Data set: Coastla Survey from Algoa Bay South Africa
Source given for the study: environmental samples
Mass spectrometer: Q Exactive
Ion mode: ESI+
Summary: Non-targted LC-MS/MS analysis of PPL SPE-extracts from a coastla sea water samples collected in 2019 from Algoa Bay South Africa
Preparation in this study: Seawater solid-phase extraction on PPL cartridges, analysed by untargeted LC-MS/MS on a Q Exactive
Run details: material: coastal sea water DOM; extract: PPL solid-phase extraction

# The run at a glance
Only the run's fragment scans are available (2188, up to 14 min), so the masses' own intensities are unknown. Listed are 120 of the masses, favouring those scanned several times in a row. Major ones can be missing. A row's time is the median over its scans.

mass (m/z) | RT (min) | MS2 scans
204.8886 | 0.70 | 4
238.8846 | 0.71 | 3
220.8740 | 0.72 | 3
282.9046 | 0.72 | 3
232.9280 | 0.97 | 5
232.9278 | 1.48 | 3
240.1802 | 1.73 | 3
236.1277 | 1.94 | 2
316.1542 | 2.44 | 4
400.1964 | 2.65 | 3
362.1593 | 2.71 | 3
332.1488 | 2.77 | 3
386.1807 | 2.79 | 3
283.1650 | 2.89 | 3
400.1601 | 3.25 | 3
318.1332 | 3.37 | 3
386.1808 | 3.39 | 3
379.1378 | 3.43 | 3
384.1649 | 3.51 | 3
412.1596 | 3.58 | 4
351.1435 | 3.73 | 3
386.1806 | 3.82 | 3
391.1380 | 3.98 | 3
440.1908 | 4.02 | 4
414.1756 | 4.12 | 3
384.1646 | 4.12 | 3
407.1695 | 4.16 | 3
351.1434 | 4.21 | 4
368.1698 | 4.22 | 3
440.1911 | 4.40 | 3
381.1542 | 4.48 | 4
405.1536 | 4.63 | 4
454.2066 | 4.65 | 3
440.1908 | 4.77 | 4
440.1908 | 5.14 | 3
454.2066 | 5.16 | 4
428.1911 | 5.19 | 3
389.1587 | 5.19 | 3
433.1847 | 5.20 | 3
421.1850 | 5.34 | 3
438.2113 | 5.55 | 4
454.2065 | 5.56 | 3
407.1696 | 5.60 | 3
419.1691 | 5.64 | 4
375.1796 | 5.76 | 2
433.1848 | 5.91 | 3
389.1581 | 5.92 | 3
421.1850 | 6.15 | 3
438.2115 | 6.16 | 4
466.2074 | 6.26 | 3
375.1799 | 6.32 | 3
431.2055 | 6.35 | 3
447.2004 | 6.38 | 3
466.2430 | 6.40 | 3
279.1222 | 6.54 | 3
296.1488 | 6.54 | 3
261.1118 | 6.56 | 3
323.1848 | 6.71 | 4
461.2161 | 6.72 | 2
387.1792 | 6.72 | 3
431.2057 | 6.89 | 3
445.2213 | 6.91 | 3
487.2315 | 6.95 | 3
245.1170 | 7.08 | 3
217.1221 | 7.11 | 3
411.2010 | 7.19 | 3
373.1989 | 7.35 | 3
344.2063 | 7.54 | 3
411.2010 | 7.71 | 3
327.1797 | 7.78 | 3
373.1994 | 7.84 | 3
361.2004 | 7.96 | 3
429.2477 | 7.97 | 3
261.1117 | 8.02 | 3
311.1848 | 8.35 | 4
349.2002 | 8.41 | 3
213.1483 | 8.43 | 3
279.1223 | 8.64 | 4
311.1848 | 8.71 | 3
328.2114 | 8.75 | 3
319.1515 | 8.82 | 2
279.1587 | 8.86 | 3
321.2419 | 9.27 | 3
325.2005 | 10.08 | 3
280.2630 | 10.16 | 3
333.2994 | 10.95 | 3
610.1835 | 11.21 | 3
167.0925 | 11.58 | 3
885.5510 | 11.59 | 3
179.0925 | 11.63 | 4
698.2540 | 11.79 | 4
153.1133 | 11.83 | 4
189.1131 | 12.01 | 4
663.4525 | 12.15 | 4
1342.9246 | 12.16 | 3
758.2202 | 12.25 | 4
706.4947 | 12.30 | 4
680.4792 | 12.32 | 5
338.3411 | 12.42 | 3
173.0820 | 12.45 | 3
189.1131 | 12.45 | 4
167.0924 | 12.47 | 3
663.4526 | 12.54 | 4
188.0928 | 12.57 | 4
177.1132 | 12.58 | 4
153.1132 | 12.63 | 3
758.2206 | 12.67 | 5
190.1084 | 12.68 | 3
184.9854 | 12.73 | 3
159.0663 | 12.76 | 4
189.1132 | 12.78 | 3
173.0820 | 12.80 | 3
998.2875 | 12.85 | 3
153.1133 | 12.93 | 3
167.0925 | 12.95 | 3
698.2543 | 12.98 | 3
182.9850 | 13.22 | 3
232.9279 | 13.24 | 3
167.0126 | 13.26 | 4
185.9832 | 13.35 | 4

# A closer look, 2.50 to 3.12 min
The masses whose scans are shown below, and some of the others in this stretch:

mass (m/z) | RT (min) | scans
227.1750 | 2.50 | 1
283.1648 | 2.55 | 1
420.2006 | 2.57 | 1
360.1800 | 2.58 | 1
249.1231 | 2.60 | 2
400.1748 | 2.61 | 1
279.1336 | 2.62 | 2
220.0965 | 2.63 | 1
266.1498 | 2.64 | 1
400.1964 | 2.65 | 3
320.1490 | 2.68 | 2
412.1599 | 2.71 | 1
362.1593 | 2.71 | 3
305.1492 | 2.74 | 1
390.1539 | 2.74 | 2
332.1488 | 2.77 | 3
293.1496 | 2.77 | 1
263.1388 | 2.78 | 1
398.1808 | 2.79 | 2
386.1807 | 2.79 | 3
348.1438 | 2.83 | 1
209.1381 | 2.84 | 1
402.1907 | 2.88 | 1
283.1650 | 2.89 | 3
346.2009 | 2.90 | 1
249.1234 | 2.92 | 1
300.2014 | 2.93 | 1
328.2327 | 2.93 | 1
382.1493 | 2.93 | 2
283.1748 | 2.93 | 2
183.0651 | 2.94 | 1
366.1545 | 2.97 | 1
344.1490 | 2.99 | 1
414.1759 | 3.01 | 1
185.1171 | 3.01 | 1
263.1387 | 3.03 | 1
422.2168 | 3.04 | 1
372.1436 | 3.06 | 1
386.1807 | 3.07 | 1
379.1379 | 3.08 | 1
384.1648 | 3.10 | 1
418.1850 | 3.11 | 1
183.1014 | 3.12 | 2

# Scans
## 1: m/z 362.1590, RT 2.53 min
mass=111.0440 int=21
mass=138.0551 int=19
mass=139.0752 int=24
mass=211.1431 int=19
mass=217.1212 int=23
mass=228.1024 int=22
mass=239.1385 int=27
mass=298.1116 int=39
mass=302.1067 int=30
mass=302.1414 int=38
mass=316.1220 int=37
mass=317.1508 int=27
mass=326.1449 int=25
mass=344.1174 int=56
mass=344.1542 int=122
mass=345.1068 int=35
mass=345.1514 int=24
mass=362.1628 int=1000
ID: By mass alone: 138.0551 C7H8NO2+, 111.0440 C6H7O2+.

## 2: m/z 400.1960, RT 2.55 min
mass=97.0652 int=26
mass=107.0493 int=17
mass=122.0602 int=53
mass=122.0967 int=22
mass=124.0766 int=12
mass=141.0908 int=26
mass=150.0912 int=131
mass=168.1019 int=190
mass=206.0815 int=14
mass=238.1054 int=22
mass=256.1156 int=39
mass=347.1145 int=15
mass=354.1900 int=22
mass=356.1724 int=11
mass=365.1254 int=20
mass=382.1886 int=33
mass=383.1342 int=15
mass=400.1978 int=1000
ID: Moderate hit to Onetine, CC1CC(O)(C(C)O)C(=O)OC2CCN(C)CC=C(COC(=O)C1(C)O)C2=O; C19H29NO8 as [M+H]+. The formula is firmer than the structure. Class: Phenylpropanoids and polyketides / Macrolides and analogues.
Peaks: m/z 97.0652 C6H9O+ | m/z 107.0493 C7H7O+ | m/z 122.0602 C7H8NO+ | m/z 122.0967 C8H12N+ | m/z 124.0766 C7H10NO+ | m/z 141.0908 C8H13O2+ | m/z 150.0912 C9H12NO+ | m/z 168.1019 C9H14NO2+ | m/z 400.1978 C19H30NO8+ (precursor)

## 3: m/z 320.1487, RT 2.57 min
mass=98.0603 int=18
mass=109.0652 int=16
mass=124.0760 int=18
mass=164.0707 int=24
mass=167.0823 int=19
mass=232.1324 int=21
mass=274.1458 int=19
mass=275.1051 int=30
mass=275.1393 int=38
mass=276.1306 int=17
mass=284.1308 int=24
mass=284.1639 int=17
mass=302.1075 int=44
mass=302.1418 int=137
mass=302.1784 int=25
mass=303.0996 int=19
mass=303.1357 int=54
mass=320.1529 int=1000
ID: By mass alone: 167.0823 C8H11N2O2+, 124.0760 C7H10NO+, 109.0652 C7H9O+, 98.0603 C5H8NO+.

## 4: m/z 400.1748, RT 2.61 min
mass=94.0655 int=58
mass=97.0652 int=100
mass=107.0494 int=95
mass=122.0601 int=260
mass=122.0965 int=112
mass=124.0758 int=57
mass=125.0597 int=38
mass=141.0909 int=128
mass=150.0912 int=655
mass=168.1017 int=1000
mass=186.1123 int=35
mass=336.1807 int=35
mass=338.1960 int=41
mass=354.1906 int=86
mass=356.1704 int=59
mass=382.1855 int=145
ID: Formula C22H25NO6 ([M+H]+), rings plus double bonds: 11. No structure assigned.
Peaks: m/z 94.0655 C6H8N+ | m/z 97.0652 C6H9O+ | m/z 107.0494 C7H7O+ | m/z 122.0601 C7H8NO+ | m/z 122.0965 C8H12N+ | m/z 124.0758 C7H10NO+ | m/z 141.0909 C8H13O2+ | m/z 150.0912 C9H12NO+ | m/z 168.1017 C9H14NO2+

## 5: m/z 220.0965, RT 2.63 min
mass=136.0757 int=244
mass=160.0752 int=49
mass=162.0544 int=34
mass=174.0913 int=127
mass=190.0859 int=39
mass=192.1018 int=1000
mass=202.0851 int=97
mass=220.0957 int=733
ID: Composition C12H14NO3+; not identified further.
Peaks: m/z 136.0757 C8H10NO+ | m/z 160.0752 C10H10NO+ | m/z 174.0913 C11H12NO+ | m/z 192.1018 C11H14NO2+ | m/z 220.0957 C12H14NO3+ (precursor)

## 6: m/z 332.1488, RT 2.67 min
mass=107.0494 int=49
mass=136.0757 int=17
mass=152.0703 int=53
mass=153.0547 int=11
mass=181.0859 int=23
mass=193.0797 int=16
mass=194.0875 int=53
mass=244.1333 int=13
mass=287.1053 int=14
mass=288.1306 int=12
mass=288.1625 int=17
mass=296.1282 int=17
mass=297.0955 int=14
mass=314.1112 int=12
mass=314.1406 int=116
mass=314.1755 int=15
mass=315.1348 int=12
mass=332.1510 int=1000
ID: C18H22NO5+; most likely C18H21NO5 as [M+H]+. No structure assigned.

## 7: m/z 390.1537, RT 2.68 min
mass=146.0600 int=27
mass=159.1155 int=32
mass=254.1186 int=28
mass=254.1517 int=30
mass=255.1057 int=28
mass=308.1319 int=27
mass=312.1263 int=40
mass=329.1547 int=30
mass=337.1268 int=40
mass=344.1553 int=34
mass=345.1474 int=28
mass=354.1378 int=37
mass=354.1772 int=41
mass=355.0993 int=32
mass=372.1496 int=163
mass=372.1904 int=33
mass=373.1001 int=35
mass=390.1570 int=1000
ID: Tentative composition C20H24NO7+.

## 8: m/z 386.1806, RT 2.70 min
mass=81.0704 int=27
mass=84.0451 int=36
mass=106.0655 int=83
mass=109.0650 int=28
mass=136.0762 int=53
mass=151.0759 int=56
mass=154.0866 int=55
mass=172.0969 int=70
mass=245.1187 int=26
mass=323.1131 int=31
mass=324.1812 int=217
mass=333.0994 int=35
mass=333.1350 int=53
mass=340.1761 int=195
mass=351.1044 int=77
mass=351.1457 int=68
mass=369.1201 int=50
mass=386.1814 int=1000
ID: C18H28NO8+; most likely C18H27NO8 as [M+H]+. No structure assigned.
Peaks: m/z 81.0704 C6H9+ | m/z 84.0451 C4H6NO+ | m/z 106.0655 C7H8N+ | m/z 109.0650 C7H9O+ | m/z 136.0762 C8H10NO+ | m/z 151.0759 C9H11O2+ | m/z 154.0866 C8H12NO2+ | m/z 172.0969 C8H14NO3+ | m/z 323.1131 C16H19O7+ | m/z 324.1812 C17H26NO5+ | m/z 340.1761 C17H26NO6+ | m/z 386.1814 C18H28NO8+ (precursor)

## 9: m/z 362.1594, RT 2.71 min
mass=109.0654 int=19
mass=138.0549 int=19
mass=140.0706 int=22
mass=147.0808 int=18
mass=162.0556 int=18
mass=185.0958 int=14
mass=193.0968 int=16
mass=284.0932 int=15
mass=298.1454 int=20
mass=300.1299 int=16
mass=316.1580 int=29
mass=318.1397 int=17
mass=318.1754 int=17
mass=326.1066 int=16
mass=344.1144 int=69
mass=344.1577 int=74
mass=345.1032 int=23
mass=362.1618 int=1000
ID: Tentative composition C19H24NO6+.

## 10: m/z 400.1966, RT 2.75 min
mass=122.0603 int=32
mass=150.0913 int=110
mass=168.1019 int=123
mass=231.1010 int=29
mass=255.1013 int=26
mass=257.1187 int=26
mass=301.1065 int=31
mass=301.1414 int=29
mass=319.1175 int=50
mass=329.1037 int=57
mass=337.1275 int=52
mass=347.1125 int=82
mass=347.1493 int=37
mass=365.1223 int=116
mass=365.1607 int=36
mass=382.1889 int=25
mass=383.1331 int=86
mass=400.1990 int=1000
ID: Composition C19H30NO8+; not identified further. A better scan would help confirm this.

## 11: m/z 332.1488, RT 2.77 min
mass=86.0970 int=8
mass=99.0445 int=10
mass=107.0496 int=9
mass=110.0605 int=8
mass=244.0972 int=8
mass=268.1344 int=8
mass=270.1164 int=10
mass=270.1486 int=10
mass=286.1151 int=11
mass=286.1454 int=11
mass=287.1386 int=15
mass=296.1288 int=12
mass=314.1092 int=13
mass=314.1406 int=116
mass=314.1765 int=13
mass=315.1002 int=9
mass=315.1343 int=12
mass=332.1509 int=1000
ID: Composition C18H22NO5+; not identified further.

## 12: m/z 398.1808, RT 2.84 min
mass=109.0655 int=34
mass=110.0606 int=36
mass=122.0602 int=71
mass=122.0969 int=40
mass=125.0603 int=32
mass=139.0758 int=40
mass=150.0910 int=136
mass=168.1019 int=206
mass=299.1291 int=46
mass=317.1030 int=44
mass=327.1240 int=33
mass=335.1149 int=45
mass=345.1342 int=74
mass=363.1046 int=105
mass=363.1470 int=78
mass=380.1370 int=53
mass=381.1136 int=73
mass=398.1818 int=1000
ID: C19H28NO8+; most likely C19H27NO8 as [M+H]+. No structure assigned.
Peaks: m/z 109.0655 C7H9O+ | m/z 110.0606 C6H8NO+ | m/z 122.0602 C7H8NO+ | m/z 122.0969 C8H12N+ | m/z 125.0603 C7H9O2+ | m/z 139.0758 C8H11O2+ | m/z 150.0910 C9H12NO+ | m/z 168.1019 C9H14NO2+ | m/z 299.1291 C18H19O4+ | m/z 317.1030 C17H17O6+ | m/z 327.1240 C19H19O5+ | m/z 345.1342 C19H21O6+ | m/z 398.1818 C19H28NO8+ (precursor)

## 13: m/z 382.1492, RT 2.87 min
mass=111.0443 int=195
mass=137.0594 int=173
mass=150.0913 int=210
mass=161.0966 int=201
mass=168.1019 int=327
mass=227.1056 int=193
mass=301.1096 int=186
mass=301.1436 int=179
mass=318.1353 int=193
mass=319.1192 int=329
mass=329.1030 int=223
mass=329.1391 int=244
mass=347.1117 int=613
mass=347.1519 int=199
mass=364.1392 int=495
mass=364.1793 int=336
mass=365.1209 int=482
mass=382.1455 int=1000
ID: Mass differences fit H2O to 364.1392, CH2O2 + H2O to 318.1353. By mass alone: 150.0913 C9H12NO+, 111.0443 C6H7O2+.

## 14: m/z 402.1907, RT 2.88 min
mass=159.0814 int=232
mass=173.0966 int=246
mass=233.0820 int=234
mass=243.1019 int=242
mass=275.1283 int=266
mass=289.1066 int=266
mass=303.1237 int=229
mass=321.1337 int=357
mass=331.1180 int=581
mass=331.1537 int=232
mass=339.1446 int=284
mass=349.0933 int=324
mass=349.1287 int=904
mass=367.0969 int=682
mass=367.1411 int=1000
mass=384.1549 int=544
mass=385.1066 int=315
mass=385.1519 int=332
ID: Unassigned.

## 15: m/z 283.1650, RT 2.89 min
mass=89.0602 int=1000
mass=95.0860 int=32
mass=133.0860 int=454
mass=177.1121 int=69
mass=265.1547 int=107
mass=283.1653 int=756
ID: C14H23N2O4+; most likely C14H22N2O4 as [M+H]+. No structure assigned. A better scan would help confirm this.
Peaks: m/z 265.1547 C14H21N2O3+ | m/z 283.1653 C14H23N2O4+ (precursor)

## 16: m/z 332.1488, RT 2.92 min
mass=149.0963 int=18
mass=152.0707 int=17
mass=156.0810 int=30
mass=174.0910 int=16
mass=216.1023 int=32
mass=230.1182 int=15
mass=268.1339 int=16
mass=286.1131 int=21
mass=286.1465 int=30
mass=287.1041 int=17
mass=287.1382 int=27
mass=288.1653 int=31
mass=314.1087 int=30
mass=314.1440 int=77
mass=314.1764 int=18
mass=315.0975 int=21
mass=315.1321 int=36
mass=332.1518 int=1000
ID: Mass differences fit CH2O2 + H2O to 268.1339. By mass alone: 156.0810 C11H10N+, 152.0707 C8H10NO2+, 149.0963 C10H13O+.

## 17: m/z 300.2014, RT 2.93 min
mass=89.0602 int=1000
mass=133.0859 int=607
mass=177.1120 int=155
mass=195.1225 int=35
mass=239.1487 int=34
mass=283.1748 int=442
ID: Best structure, with high confidence: Hexaethylene glycol, OCCOCCOCCOCCOCCOCCO (C12H26O7, [M+NH4]+). Class: Organooxygen compounds.
Possible structures for C12H26O7 [M+NH4]+ (probability): Hexaethylene glycol, OCCOCCOCCOCCOCCOCCO 0.95 | something else 0.05
Peaks: m/z 89.0602 C4H9O2+ | m/z 283.1748 C12H27O7+

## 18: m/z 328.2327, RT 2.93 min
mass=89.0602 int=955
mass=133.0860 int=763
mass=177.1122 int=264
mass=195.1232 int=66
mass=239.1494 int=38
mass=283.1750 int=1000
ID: Tentatively CCOCCOCCOCCOCCOCCOCCO (C14H30O7, [M+NH4]+). Class: Organooxygen compounds.
Possible structures for C14H30O7 [M+NH4]+ (probability): CCOCCOCCOCCOCCOCCOCCO 0.62 | something else 0.38
Peaks: m/z 89.0602 C4H9O2+ | m/z 177.1122 C8H17O4+ | m/z 195.1232 C8H19O5+ | m/z 283.1750 C12H27O7+

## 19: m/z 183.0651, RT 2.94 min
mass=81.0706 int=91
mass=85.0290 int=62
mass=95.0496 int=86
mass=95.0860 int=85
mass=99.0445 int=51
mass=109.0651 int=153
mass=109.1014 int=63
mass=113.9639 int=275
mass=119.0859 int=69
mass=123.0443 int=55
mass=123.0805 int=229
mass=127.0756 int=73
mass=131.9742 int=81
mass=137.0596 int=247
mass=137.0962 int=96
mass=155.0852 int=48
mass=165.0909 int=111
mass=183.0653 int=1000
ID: C9H11O4+; most likely C9H10O4 as [M+H]+. No structure assigned.
Peaks: m/z 81.0706 C6H9+ | m/z 85.0290 C4H5O2+ | m/z 95.0496 C6H7O+ | m/z 95.0860 C7H11+ | m/z 99.0445 C5H7O2+ | m/z 109.0651 C7H9O+ | m/z 123.0443 C7H7O2+ | m/z 127.0756 C7H11O2+ | m/z 137.0596 C8H9O2+ | m/z 183.0653 C9H11O4+ (precursor)

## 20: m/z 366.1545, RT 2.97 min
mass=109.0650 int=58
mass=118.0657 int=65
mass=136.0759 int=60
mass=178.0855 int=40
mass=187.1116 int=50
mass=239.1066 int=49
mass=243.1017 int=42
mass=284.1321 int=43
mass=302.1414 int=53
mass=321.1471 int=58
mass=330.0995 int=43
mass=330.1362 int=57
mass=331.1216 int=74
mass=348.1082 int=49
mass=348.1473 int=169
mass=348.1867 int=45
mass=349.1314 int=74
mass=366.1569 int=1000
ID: Tentative composition C18H24NO7+. The call may need more than this one scan.

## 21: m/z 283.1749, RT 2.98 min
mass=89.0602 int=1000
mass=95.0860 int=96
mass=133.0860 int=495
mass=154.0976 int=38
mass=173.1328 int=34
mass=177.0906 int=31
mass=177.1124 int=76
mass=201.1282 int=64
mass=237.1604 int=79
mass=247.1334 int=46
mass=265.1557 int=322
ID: Elutes with scan 17, and together they fit one molecule, C12H26O7, as [M+NH4]+ there and [M+H]+ here. From this scan alone: By mass alone: 95.0860 C7H11+, 89.0602 C4H9O2+. Often a marker: 89.0602 (polyethylene glycol unit); isomers are possible.

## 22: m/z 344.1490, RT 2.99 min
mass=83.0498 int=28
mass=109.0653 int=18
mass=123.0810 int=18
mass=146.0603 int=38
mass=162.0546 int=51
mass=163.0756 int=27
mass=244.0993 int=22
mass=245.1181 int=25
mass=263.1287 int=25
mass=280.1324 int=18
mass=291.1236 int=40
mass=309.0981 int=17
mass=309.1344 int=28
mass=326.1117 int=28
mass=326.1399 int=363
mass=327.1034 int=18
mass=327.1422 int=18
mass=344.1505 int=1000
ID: Tentative composition C19H22NO5+.
Peaks: m/z 83.0498 C5H7O+ | m/z 109.0653 C7H9O+ | m/z 123.0810 C8H11O+ | m/z 146.0603 C9H8NO+ | m/z 162.0546 C9H8NO2+ | m/z 163.0756 C10H11O2+ | m/z 245.1181 C15H17O3+ | m/z 263.1287 C15H19O4+ | m/z 291.1236 C16H19O5+ | m/z 326.1399 C19H20NO4+ | m/z 344.1505 C19H22NO5+ (precursor)

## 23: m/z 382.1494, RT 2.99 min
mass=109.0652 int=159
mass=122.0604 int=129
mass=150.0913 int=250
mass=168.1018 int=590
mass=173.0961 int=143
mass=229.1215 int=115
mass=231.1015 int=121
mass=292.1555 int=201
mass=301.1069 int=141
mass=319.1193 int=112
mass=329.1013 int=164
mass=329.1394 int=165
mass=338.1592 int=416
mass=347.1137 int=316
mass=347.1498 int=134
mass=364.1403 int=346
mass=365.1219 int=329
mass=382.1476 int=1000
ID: C18H24NO8+; most likely C18H23NO8 as [M+H]+. No structure assigned.
Peaks: m/z 109.0652 C7H9O+ | m/z 122.0604 C7H8NO+ | m/z 150.0913 C9H12NO+ | m/z 168.1018 C9H14NO2+ | m/z 173.0961 C12H13O+ | m/z 231.1015 C14H15O3+ | m/z 292.1555 C16H22NO4+ | m/z 301.1069 C17H17O5+ | m/z 347.1137 C18H19O7+ | m/z 364.1403 C18H22NO7+ | m/z 382.1476 C18H24NO8+ (precursor)

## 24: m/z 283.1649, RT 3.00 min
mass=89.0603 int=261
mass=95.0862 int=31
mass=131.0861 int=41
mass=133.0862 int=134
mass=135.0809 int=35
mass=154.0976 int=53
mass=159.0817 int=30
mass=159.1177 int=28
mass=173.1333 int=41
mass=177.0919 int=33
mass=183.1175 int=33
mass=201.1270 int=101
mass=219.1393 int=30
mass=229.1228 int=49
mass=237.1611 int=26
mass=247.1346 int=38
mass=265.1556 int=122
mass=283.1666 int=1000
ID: C14H23N2O4+; most likely C14H22N2O4 as [M+H]+. No structure assigned. A better scan would help confirm this.
Peaks: m/z 95.0862 C7H11+ | m/z 131.0861 C10H11+ | m/z 159.0817 C11H11O+ | m/z 159.1177 C12H15+ | m/z 173.1333 C13H17+ | m/z 177.0919 C11H13O2+ | m/z 237.1611 C13H21N2O2+ | m/z 265.1556 C14H21N2O3+ | m/z 283.1666 C14H23N2O4+ (precursor)

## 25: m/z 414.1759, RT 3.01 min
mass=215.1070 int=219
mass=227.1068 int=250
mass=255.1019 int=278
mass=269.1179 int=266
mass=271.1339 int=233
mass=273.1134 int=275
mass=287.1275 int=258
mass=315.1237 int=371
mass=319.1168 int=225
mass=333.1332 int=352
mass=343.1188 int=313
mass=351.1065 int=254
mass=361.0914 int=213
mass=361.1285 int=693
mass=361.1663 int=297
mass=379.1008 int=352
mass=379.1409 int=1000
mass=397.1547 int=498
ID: C19H28NO9+; most likely C19H24O9 as [M+NH4]+. No structure assigned.
Peaks: m/z 215.1070 C14H15O2+ | m/z 227.1068 C15H15O2+ | m/z 255.1019 C16H15O3+ | m/z 269.1179 C17H17O3+ | m/z 271.1339 C17H19O3+ | m/z 273.1134 C16H17O4+ | m/z 287.1275 C17H19O4+ | m/z 315.1237 C18H19O5+ | m/z 333.1332 C18H21O6+ | m/z 343.1188 C19H19O6+ | m/z 361.1285 C19H21O7+

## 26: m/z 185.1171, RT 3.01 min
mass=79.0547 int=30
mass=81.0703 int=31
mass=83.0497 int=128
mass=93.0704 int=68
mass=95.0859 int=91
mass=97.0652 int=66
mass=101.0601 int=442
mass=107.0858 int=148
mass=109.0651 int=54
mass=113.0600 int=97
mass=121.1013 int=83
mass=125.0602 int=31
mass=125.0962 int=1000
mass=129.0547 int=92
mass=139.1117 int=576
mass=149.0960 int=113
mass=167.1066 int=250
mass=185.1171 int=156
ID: Composition C10H17O3+; not identified further.
Peaks: m/z 83.0497 C5H7O+ | m/z 93.0704 C7H9+ | m/z 95.0859 C7H11+ | m/z 97.0652 C6H9O+ | m/z 101.0601 C5H9O2+ | m/z 107.0858 C8H11+ | m/z 109.0651 C7H9O+ | m/z 113.0600 C6H9O2+ | m/z 121.1013 C9H13+ | m/z 125.0962 C8H13O+ | m/z 129.0547 C6H9O3+ | m/z 139.1117 C9H15O+ | m/z 149.0960 C10H13O+ | m/z 167.1066 C10H15O2+ | m/z 185.1171 C10H17O3+ (precursor)

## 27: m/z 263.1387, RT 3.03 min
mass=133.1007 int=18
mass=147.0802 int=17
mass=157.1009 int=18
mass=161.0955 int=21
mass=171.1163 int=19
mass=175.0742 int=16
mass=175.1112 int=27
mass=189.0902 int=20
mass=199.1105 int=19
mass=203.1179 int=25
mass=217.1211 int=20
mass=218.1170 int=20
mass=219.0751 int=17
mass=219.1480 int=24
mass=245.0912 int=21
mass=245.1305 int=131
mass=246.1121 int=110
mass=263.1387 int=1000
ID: C14H19N2O3+; most likely C14H18N2O3 as [M+H]+. No structure assigned.
Peaks: m/z 147.0802 C10H11O+ | m/z 157.1009 C12H13+ | m/z 161.0955 C11H13O+ | m/z 171.1163 C13H15+ | m/z 175.1112 C12H15O+ | m/z 203.1179 C12H15N2O+ | m/z 218.1170 C13H16NO2+ | m/z 246.1121 C14H16NO3+ | m/z 263.1387 C14H19N2O3+ (precursor)

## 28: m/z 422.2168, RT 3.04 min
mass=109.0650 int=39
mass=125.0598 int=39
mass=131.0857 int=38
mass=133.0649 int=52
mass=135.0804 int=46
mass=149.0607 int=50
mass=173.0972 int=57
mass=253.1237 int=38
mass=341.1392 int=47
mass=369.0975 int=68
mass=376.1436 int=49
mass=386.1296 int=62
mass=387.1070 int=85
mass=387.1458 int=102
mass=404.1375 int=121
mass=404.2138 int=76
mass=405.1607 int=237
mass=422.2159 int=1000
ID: By mass alone: 131.0857 C10H11+, 125.0598 C7H9O2+, 109.0650 C7H9O+.

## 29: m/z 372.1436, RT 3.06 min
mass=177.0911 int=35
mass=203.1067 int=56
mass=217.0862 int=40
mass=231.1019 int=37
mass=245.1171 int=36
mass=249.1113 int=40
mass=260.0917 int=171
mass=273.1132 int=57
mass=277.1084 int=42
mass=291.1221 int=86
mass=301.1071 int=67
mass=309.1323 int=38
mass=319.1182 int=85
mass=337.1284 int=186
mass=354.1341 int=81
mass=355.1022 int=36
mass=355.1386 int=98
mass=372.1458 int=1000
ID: Tentative composition C20H22NO6+. Another ion of the same compound would help confirm this.
Peaks: m/z 177.0911 C11H13O2+ | m/z 203.1067 C13H15O2+ | m/z 217.0862 C13H13O3+ | m/z 231.1019 C14H15O3+ | m/z 245.1171 C15H17O3+ | m/z 260.0917 C14H14NO4+ | m/z 273.1132 C16H17O4+ | m/z 277.1084 C15H17O5+ | m/z 301.1071 C17H17O5+ | m/z 319.1182 C17H19O6+ | m/z 354.1341 C20H20NO5+ | m/z 372.1458 C20H22NO6+ (precursor)

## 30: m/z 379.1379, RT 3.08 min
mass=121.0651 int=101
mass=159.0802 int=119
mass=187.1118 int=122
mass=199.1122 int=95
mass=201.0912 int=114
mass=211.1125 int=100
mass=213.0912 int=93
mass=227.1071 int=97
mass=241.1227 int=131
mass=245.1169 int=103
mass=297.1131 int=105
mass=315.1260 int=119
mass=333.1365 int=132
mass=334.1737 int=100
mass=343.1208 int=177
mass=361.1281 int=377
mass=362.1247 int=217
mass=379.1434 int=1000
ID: Appears at about the same time as scan 25, and the two masses fit one molecule, C19H24O9, as [M+NH4]+ there and [M+H-H2O]+ here. Going by this scan only: Mass differences fit H2O to 361.1281. By mass alone: 159.0802 C11H11O+, 121.0651 C8H9O+.

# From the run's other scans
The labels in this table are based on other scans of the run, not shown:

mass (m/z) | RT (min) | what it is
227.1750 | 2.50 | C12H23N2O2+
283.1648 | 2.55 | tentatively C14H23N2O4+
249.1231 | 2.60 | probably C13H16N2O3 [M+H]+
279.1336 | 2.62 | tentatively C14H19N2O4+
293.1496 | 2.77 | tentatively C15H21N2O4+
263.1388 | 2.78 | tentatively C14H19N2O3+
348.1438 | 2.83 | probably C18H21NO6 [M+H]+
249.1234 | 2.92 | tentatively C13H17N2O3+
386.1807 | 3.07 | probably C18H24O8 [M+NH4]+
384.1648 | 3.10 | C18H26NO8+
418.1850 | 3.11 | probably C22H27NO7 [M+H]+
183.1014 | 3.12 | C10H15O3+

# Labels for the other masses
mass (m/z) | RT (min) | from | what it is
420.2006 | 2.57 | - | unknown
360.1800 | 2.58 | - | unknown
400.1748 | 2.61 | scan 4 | probably C22H25NO6 [M+H]+
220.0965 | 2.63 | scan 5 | C12H14NO3+
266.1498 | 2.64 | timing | probably [M+NH4]+ of the molecule that gives 249.1231 (C13H16N2O3)
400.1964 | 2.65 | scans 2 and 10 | tentatively Onetine or an isomer, C19H29NO8 [M+H]+
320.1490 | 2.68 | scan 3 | unknown
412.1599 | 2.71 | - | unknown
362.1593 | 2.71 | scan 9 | tentatively C19H24NO6+
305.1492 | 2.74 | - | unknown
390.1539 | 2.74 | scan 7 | tentatively C20H24NO7+
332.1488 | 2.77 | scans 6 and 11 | probably C18H21NO5 [M+H]+
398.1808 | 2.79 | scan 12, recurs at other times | probably C19H27NO8 [M+H]+ (perhaps background, or a peak's tail)
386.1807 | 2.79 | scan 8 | probably C18H27NO8 [M+H]+
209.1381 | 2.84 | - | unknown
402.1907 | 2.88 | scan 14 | unknown
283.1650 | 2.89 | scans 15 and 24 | probably C14H22N2O4 [M+H]+
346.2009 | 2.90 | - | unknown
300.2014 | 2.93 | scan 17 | Hexaethylene glycol, C12H26O7 [M+NH4]+, usually a lab contaminant
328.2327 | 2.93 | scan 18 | tentatively CCOCCOCCOCCOCCOCCOCCO, C14H30O7 [M+NH4]+, usually a lab contaminant
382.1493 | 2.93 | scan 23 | probably C18H23NO8 [M+H]+
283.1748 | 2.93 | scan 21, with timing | probably [M+H]+ of the molecule that gives 300.2014 (Hexaethylene glycol), usually a lab contaminant
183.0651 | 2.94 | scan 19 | probably C9H10O4 [M+H]+
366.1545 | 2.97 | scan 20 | tentatively C18H24NO7+
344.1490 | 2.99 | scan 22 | tentatively C19H22NO5+
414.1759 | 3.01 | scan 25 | probably C19H24O9 [M+NH4]+
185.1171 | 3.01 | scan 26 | C10H17O3+
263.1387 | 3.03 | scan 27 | probably C14H18N2O3 [M+H]+
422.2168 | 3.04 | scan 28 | unknown
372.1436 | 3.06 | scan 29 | tentatively C20H22NO6+
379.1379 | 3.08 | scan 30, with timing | probably [M+H-H2O]+ of the molecule that gives 414.1759 (C19H24O9)

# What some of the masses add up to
- At 2.60 min, 2 masses probably come from one molecule, C13H16N2O3: 249.1231 [M+H]+ and 266.1498 [M+NH4]+.
- At 2.93 min, 2 masses probably come from one molecule, Hexaethylene glycol (C12H26O7), usually a lab contaminant: 300.2014 [M+NH4]+ and 283.1748 [M+H]+.
- At 3.01 min, 2 masses probably come from one molecule, C19H24O9: 414.1759 [M+NH4]+ and 379.1379 [M+H-H2O]+.